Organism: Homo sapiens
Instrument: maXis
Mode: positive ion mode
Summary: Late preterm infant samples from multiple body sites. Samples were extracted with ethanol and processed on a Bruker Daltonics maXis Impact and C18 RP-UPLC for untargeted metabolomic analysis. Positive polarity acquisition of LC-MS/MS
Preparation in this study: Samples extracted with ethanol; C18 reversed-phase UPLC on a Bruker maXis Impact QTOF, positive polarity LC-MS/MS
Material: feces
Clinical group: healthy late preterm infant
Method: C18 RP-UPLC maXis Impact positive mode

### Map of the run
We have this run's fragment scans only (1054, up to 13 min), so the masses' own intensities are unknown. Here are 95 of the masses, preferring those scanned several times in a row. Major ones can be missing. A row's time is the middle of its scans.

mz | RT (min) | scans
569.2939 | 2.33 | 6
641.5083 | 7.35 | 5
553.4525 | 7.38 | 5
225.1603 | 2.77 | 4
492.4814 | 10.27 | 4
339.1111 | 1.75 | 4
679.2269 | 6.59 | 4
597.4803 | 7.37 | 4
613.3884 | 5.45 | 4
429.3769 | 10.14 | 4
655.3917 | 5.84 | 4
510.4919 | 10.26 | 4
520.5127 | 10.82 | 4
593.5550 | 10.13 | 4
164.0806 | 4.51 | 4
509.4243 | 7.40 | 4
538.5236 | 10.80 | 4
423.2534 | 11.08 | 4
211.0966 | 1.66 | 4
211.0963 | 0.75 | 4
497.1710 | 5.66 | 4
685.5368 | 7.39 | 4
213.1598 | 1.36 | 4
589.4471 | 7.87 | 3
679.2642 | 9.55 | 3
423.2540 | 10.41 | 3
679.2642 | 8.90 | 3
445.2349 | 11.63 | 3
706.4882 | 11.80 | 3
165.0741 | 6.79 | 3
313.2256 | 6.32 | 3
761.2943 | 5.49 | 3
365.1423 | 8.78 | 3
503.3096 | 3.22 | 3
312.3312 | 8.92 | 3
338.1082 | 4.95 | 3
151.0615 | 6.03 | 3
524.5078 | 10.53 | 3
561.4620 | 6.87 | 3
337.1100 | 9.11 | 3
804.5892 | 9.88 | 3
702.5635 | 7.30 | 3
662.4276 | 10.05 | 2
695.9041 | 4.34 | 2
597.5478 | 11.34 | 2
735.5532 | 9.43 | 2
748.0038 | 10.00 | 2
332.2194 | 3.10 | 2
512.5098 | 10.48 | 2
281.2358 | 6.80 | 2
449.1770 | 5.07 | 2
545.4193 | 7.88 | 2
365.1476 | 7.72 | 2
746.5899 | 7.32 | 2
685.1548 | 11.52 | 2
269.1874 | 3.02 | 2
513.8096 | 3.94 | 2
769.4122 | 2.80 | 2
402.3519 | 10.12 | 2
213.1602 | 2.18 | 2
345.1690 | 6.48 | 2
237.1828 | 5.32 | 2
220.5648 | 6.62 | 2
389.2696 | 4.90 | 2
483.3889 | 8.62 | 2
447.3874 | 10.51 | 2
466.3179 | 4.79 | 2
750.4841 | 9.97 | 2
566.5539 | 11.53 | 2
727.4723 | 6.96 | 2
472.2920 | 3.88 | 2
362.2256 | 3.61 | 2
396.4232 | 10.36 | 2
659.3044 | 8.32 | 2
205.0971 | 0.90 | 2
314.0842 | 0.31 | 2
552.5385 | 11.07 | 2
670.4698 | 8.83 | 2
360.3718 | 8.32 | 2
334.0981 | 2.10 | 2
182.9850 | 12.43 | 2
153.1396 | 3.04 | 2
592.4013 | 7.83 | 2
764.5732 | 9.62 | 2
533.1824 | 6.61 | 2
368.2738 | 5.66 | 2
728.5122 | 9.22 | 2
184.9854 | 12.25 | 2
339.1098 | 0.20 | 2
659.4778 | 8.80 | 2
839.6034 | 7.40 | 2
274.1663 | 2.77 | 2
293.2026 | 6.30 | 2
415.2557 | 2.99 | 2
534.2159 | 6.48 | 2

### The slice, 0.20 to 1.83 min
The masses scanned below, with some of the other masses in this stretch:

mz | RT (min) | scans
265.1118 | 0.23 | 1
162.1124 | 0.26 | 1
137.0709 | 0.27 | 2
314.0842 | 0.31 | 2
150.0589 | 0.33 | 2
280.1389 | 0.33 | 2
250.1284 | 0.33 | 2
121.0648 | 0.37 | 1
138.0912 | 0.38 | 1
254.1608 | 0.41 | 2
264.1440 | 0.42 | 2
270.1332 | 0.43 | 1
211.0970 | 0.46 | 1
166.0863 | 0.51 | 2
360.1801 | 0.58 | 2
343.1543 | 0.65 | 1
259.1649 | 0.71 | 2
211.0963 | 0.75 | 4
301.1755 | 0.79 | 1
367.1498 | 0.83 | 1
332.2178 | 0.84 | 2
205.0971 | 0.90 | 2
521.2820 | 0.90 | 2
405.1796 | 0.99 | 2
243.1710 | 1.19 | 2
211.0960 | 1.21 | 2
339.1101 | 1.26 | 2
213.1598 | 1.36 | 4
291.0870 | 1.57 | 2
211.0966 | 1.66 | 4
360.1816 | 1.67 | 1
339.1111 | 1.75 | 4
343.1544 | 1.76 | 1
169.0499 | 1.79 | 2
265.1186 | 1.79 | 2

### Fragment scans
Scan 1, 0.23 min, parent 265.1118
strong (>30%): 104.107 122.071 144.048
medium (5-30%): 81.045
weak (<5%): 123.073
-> Tentative: Thiamine (C12H17N4OS, [M]+), Cc1ncc(C[n+]2csc(CCO)c2C)c(=N)[nH]1, or a close isomer. Belongs to Organoheterocyclic compounds > Diazines.
Annotated peaks: 81.045 C4H5N2+ (C8H12N2OS lost); 122.071 C6H8N3+ (C6H9NOS lost); 144.048 C6H10NOS+ (C6H7N3 lost)

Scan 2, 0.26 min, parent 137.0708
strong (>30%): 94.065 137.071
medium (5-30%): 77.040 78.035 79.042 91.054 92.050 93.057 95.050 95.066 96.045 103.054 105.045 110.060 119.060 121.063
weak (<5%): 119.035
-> The ion is C7H9N2O+. Likely class: Pyridines and derivatives.
Ranked candidates for C7H9N2O [M]+: 43% 1-Methylnicotinamide, C[n+]1cccc(C(N)=O)c1; 57% other
Annotated peaks: 77.040 C6H5+ (CH4N2O lost); 78.035 C5H4N+ (C2H5NO lost); 92.050 C6H6N+ (CH3NO lost); 94.065 C6H8N+ (HNCO lost); 95.050 C6H7O+ (CH2N2 lost); 96.045 C5H6NO+ (C2H3N lost); 105.045 C6H5N2+ (CH4O lost); 110.060 C6H8NO+ (HCN lost); 119.060 C7H7N2+ (H2O lost); 137.071 C7H9N2O+ precursor

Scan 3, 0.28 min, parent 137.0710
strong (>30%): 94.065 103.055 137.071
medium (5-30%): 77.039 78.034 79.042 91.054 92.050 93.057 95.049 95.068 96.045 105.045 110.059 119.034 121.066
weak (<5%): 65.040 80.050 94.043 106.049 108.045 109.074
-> The ion is C7H9N2O+. Likely class: Pyridines and derivatives.
Ranked candidates for C7H9N2O [M]+: 42% 1-Methylnicotinamide, C[n+]1cccc(C(N)=O)c1; 58% other
Annotated peaks: 65.040 C5H5+ (C2H4N2O lost); 77.039 C6H5+ (CH4N2O lost); 78.034 C5H4N+ (C2H5NO lost); 80.050 C5H6N+ (C2H3NO lost); 92.050 C6H6N+ (CH3NO lost); 94.065 C6H8N+ (HNCO lost); 95.049 C6H7O+ (CH2N2 lost); 96.045 C5H6NO+ (C2H3N lost); 105.045 C6H5N2+ (CH4O lost); 108.045 C6H6NO+ (CH3N lost); 110.059 C6H8NO+ (HCN lost); 137.071 C7H9N2O+ precursor

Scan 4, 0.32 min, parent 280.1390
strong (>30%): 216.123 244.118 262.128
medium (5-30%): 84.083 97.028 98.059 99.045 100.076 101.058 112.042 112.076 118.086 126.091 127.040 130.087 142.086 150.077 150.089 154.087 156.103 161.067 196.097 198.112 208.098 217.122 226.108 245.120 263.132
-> Ion C11H22NO7+, likely [M+H]+ of C11H21NO7; structure open. Likely class: Carboxylic acids and derivatives.
Ranked candidates for C11H21NO7 [M+H]+: 10% N-(1-deoxy-fructopyranos-1-yl)-valine betaine, CC(C)C(NCC1(O)OCC(O)C(O)C1O)C(=O)O; 9% N-(1-Deoxy-1-fructosyl)valine, CC(C)C(NCC1(O)OC(CO)C(O)C1O)C(=O)O; 4% CC(C)C(NCC(=O)C(O)C(O)C(O)CO)C(=O)O; 77% other
Annotated peaks: 84.083 C5H10N+ (C6H12O7 lost); 97.028 C5H5O2+; 98.059 C5H8NO+ (C6H14O6 lost); 99.045 C5H7O2+ (C6H15NO5 lost); 100.076 C5H10NO+ (C6H12O6 lost); 112.042 C5H6NO2+; 112.076 C6H10NO+ (C5H12O6 lost); 118.086 C5H12NO2+ (C6H10O5 lost); 126.091 C7H12NO+ (C4H10O6 lost); 127.040 C6H7O3+; 130.087 C6H12NO2+ (C5H10O5 lost); 142.086 C7H12NO2+ (C4H10O5 lost); 150.077 C5H12NO4+ (C6H10O3 lost); 154.087 C8H12NO2+; 156.103 C8H14NO2+ (C3H8O5 lost); 196.097 C10H14NO3+; 198.112 C10H16NO3+; 208.098 C11H14NO3+; 216.123 C10H18NO4+ (CH2O2 + H2O lost); 226.108 C11H16NO4+ (3 H2O lost); 244.118 C11H18NO5+ (2 H2O lost); 262.128 C11H20NO6+ (H2O lost)

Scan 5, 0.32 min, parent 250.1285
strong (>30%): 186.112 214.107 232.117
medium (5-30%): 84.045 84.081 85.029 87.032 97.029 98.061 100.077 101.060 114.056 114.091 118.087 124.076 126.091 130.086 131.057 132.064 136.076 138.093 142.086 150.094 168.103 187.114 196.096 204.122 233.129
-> Ion C10H20NO6+, likely [M+H]+ of C10H19NO6; structure open.
Ranked candidates for C10H19NO6 [M+H]+: 12% CC(C)C(NCC1(O)OCC(O)C1O)C(=O)O (in silico); 8% CC(C)C(NCC(=O)C(O)C(O)CO)C(=O)O; 80% other
Annotated peaks: 84.045 C4H6NO+ (C6H14O5 lost); 84.081 C5H10N+ (C5H10O6 lost); 85.029 C4H5O2+ (C6H15NO4 lost); 97.029 C5H5O2+; 98.061 C5H8NO+ (C5H12O5 lost); 100.077 C5H10NO+ (C5H10O5 lost); 101.060 C5H9O2+ (C5H11NO4 lost); 114.056 C5H8NO2+ (C5H12O4 lost); 114.091 C6H12NO+ (C4H8O5 lost); 118.087 C5H12NO2+ (C5H8O4 lost); 124.076 C7H10NO+; 126.091 C7H12NO+ (C3H8O5 lost); 130.086 C6H12NO2+ (C4H8O4 lost); 132.064 C5H10NO3+ (C5H10O3 lost); 136.076 C8H10NO+; 138.093 C8H12NO+; 142.086 C7H12NO2+ (C3H8O4 lost); 168.103 C9H14NO2+; 186.112 C9H16NO3+ (CH2O2 + H2O lost); 196.096 C10H14NO3+ (3 H2O lost); 204.122 C9H18NO4+ (CH2O2 lost); 214.107 C10H16NO4+ (2 H2O lost); 232.117 C10H18NO5+ (H2O lost)

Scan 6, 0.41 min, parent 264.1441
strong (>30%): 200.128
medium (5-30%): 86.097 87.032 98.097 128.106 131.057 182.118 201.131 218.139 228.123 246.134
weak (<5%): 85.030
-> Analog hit: a known compound | CC(C)(C)C(N)C(=O)OCC(=O)C(O)C(O)C(O)CO | [M+H]+ | delta -30.0106 | -CH2O. That gives C11H21NO6 ([M+H]+). Treat the relationship as a lead only.
Annotated peaks: 85.030 C4H5O2+ (C7H17NO4 lost); 86.097 C5H12N+ (C6H10O6 lost); 98.097 C6H12N+ (C5H10O6 lost); 128.106 C7H14NO+ (C4H8O5 lost); 182.118 C10H16NO2+; 200.128 C10H18NO3+ (CH2O2 + H2O lost); 218.139 C10H20NO4+ (CH2O2 lost); 228.123 C11H18NO4+ (2 H2O lost); 246.134 C11H20NO5+ (H2O lost)

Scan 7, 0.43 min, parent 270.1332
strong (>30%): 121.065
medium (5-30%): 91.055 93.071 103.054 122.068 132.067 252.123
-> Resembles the [M+H]+ spectrum of 3-hydroxypentanoyl tyramine (CCC(O)CC(=O)NCCc1ccc(O)cc1, m/z 238.1438); the precursor differs by +O2. That gives C13H19NO5 ([M+H]+). Probably two more oxygens; the site is not known. Treat the relationship as a lead only.
Annotated peaks: 91.055 C7H7+ (C6H13NO5 lost); 93.071 C7H9+ (C6H11NO5 lost); 103.054 C8H7+ (C5H13NO5 lost); 121.065 C8H9O+ (C5H11NO4 lost); 132.067 C5H10NO3+ (C8H10O2 lost); 252.123 C13H18NO4+ (H2O lost)

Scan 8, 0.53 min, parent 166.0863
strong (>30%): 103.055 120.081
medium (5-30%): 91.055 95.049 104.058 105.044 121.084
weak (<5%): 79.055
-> [M+H]+, C9H11NO2, C(N)(Cc1ccccc1)C(=O)O, Phenylalanine [level 2]. (Carboxylic acids and derivatives).
Annotated peaks: 79.055 C6H7+ from *c1ccccc1; 91.055 C7H7+ benzyl/tropylium; 95.049 C6H7O+ (C3H5NO lost); 103.055 C8H7+ (CH5NO2 lost); 120.081 C8H10N+ phenylalanine immonium

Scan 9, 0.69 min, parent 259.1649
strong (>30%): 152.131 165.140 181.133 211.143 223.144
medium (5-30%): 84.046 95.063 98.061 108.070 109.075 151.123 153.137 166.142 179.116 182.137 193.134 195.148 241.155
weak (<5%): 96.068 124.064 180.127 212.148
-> Ion C12H23N2O4+, likely [M+H]+ of C12H22N2O4; structure open. Likely class: Azoles.
Ranked candidates for C12H22N2O4 [M+H]+: 21% CCCCCc1ncc(C(O)C(O)C(O)CO)[nH]1 (in silico); 79% other
Annotated peaks: 84.046 C4H6NO+ (C8H17NO3 lost); 98.061 C5H8NO+ (C7H15NO3 lost); 109.075 C6H9N2+ (C6H14O4 lost); 151.123 C9H15N2+ (C3H8O4 lost); 165.140 C10H17N2+ (C2H6O4 lost); 181.133 C10H17N2O+ (C2H6O3 lost); 193.134 C11H17N2O+; 195.148 C11H19N2O+ (CH2O2 + H2O lost); 211.143 C11H19N2O2+ (CH4O2 lost); 223.144 C12H19N2O2+ (2 H2O lost); 241.155 C12H21N2O3+ (H2O lost)

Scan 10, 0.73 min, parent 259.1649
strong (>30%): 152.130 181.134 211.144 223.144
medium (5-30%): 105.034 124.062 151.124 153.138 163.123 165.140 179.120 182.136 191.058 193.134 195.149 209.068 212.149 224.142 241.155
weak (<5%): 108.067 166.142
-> Ion C12H23N2O4+, likely [M+H]+ of C12H22N2O4; structure open.
Ranked candidates for C12H22N2O4 [M+H]+: 21% CCCCCc1ncc(C(O)C(O)C(O)CO)[nH]1 (in silico); 79% other
Annotated peaks: 105.034 C7H5O+; 108.067 C3H10NO3+ (C9H13NO lost); 124.062 C3H10NO4+ (C9H13N lost); 151.124 C9H15N2+ (C3H8O4 lost); 153.138 C9H17N2+ (C3H6O4 lost); 163.123 C10H15N2+; 165.140 C10H17N2+ (C2H6O4 lost); 179.120 C10H15N2O+; 181.134 C10H17N2O+ (C2H6O3 lost); 193.134 C11H17N2O+; 195.149 C11H19N2O+ (CH2O2 + H2O lost); 211.144 C11H19N2O2+ (CH4O2 lost); 223.144 C12H19N2O2+ (2 H2O lost); 241.155 C12H21N2O3+ (H2O lost)

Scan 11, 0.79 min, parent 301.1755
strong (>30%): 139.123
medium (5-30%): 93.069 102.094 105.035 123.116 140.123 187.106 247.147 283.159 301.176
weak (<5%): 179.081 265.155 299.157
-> Best ion formula, uncertain: C14H25N2O5+. Another ion of the same compound would help confirm this.
Annotated peaks: 93.069 C7H9+; 105.035 C7H5O+; 123.116 C9H15+ (C5H10N2O5 lost); 139.123 C8H15N2+ (C6H10O5 lost); 247.147 C14H19N2O2+ (3 H2O lost); 265.155 C14H21N2O3+ (2 H2O lost); 301.176 C14H25N2O5+ precursor

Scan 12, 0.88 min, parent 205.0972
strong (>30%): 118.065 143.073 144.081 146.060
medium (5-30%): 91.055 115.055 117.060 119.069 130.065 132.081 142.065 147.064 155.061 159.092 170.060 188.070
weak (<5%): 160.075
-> Putatively Tryptophan (C11H12N2O2, [M+H]+): NC(Cc1c[nH]c2ccccc12)C(=O)O.
Annotated peaks: 91.055 C7H7+ (C4H6N2O2 lost); 115.055 C9H7+ (C2H6N2O2 lost); 118.065 C8H8N+ from *c1c[nH]c2ccccc12; 130.065 C9H8N+ indolylmethyl (quinolinium); 132.081 C9H10N+ from *Cc1c[nH]c2ccccc12; 142.065 C10H8N+ (CH5NO2 lost); 144.081 C10H10N+ (CH3NO2 lost); 146.060 C9H8NO+ (C2H5NO lost); 159.092 C10H11N2+ tryptophan immonium; 170.060 C11H8NO+ (H2O + NH3 lost); 188.070 C11H10NO2+ (NH3 lost)

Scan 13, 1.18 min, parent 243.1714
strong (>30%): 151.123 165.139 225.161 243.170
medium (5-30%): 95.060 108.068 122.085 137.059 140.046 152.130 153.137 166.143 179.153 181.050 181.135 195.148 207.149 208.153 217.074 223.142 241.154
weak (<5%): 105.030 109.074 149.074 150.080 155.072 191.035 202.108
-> Ion C12H23N2O3+, likely [M+H]+ of C12H22N2O3; structure open.
Annotated peaks: 95.060 C5H7N2+ (C7H16O3 lost); 105.030 C2H5N2O3+ (C10H18 lost); 151.123 C9H15N2+ (C3H8O3 lost); 155.072 C8H11O3+ (C4H12N2 lost); 165.139 C10H17N2+ (C2H6O3 lost); 179.153 C11H19N2+ (CH2O2 + H2O lost); 181.135 C10H17N2O+ (C2H6O2 lost); 207.149 C12H19N2O+ (2 H2O lost); 225.161 C12H21N2O2+ (H2O lost); 243.170 C12H23N2O3+ precursor

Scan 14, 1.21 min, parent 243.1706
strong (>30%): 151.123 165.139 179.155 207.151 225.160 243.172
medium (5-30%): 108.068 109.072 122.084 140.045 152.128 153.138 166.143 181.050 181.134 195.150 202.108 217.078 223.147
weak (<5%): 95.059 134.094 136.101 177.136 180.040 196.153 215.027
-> Ion C12H23N2O3+, likely [M+H]+ of C12H22N2O3; structure open.
Annotated peaks: 108.068 C3H10NO3+ (C9H13N lost); 151.123 C9H15N2+ (C3H8O3 lost); 153.138 C9H17N2+ (C3H6O3 lost); 165.139 C10H17N2+ (C2H6O3 lost); 179.155 C11H19N2+ (CH2O2 + H2O lost); 181.134 C10H17N2O+ (C2H6O2 lost); 195.150 C11H19N2O+ (CH4O2 lost); 207.151 C12H19N2O+ (2 H2O lost); 225.160 C12H21N2O2+ (H2O lost); 243.172 C12H23N2O3+ precursor

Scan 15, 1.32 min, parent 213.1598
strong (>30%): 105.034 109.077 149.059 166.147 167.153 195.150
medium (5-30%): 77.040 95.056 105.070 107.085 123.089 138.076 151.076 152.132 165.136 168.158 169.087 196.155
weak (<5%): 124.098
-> Best ion formula, uncertain: C11H21N2O2+.
Annotated peaks: 77.040 C6H5+; 105.034 C7H5O+; 105.070 C8H9+; 107.085 C8H11+ (C3H10N2O2 lost); 109.077 C6H9N2+ (C5H12O2 lost); 167.153 C10H19N2+ (CH2O2 lost); 195.150 C11H19N2O+ (H2O lost)

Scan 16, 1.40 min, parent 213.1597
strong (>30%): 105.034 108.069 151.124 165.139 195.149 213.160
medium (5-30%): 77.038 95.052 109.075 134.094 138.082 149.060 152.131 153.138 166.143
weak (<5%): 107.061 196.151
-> The ion is C11H21N2O2+.
Annotated peaks: 77.038 C6H5+; 105.034 C7H5O+; 107.061 C6H7N2+; 151.124 C9H15N2+ (C2H6O2 lost); 153.138 C9H17N2+ (C2H4O2 lost); 165.139 C10H17N2+ (CH4O2 lost); 195.149 C11H19N2O+ (H2O lost); 213.160 C11H21N2O2+ precursor

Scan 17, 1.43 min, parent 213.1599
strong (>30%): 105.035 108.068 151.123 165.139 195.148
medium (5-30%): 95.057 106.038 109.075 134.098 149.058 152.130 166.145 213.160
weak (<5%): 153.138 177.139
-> The ion is C11H21N2O2+.
Annotated peaks: 105.035 C7H5O+; 109.075 C6H9N2+ (C5H12O2 lost); 134.098 C9H12N+; 151.123 C9H15N2+ (C2H6O2 lost); 153.138 C9H17N2+ (C2H4O2 lost); 165.139 C10H17N2+ (CH4O2 lost); 177.139 C11H17N2+ (2 H2O lost); 195.148 C11H19N2O+ (H2O lost); 213.160 C11H21N2O2+ precursor

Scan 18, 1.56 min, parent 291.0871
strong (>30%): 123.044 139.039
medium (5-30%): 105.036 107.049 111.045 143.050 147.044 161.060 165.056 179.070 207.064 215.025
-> [M+H]+ of epicatechin (C15H14O6); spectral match. Oc1cc(O)c2c(c1)OC(c1ccc(O)c(O)c1)C(O)C2 Ambiguous: 3`,4,4`,5,7-Pentahydroxyflavan (Oc1cc(O)c2c(c1)OC(c1ccc(O)c(O)c1)CC2O) fits too. (Flavonoids).
Annotated peaks: 111.045 C6H7O2+ (C9H8O4 lost); 123.044 C7H7O2+ (C8H8O4 lost); 139.039 C7H7O3+ (C8H8O3 lost); 143.050 C10H7O+ (C5H8O5 lost); 147.044 C9H7O2+ (C6H8O4 lost); 161.060 C10H9O2+ (C5H6O4 lost); 165.056 C9H9O3+ (C6H6O3 lost); 179.070 C10H11O3+ (C5H4O3 lost); 207.064 C11H11O4+ (C4H4O2 lost)

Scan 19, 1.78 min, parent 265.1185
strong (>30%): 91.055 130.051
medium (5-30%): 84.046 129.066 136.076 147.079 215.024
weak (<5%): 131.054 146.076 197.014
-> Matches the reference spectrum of Phenylacetylglutamine. Formula C13H16N2O4, ion [M+H]+, structure NC(=O)CCC(NC(=O)Cc1ccccc1)C(=O)O. Class: Organic acids and derivatives > Carboxylic acids and derivatives.
Annotated peaks: 84.046 C4H6NO+ (C9H11NO3 lost); 91.055 C7H7+ benzyl/tropylium; 129.066 C5H9N2O2+ (C8H8O2 lost); 130.051 C5H8NO3+ from *C(CCC(N)=O)C(=O)O; 136.076 C8H10NO+ from *NC(=O)Cc1ccccc1; 147.079 C10H11O+ (C3H6N2O3 lost)

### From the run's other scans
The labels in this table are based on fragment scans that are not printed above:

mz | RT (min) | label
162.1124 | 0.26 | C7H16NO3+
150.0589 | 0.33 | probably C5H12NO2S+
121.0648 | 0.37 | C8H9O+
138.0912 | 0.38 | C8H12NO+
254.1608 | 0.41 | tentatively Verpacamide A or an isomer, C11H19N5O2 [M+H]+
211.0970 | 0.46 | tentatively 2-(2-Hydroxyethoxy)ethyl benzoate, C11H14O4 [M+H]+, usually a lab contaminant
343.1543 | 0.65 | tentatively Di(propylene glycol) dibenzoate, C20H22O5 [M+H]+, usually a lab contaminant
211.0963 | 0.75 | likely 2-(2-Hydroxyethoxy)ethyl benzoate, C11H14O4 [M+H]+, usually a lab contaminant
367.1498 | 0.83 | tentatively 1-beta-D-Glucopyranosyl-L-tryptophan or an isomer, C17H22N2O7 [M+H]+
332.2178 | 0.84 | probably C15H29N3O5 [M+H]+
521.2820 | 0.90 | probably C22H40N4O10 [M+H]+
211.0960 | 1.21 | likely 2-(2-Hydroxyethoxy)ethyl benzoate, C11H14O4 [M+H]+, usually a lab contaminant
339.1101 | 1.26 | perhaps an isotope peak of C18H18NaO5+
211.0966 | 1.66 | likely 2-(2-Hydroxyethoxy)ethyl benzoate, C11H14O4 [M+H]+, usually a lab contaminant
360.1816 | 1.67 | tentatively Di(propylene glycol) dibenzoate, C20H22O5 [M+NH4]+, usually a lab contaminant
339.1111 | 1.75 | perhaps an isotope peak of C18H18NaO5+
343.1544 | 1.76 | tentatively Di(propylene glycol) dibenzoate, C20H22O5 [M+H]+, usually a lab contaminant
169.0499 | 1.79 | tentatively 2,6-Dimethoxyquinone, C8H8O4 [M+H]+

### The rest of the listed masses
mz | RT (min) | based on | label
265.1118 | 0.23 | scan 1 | tentatively Thiamine or an isomer, C12H17N4OS [M]+
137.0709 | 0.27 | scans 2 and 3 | C7H9N2O+
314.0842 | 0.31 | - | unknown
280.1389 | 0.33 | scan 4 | probably C11H21NO7 [M+H]+
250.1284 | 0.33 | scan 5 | probably C10H19NO6 [M+H]+
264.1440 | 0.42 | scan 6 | probably C11H21NO6 [M+H]+
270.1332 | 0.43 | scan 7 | probably C13H19NO5 [M+H]+
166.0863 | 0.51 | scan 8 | putatively Phenylalanine, C9H11NO2 [M+H]+
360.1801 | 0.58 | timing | probably [M+NH4]+ of the molecule that gives 343.1543 (tentatively Di(propylene glycol) dibenzoate), usually a lab contaminant
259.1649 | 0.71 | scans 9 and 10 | probably C12H22N2O4 [M+H]+
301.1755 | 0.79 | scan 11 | tentatively C14H25N2O5+
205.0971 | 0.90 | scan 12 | putatively Tryptophan, C11H12N2O2 [M+H]+
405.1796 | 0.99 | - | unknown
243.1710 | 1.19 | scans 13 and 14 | probably C12H22N2O3 [M+H]+
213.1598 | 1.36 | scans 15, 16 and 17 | tentatively C11H21N2O2+
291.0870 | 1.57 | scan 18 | putatively epicatechin or an isomer, C15H14O6 [M+H]+
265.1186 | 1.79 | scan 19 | putatively Phenylacetylglutamine, C13H16N2O4 [M+H]+

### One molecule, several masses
- At 0.65 min, 2 masses probably come from one molecule, tentatively Di(propylene glycol) dibenzoate (C20H22O5), usually a lab contaminant: 343.1543 [M+H]+ and 360.1801 [M+NH4]+.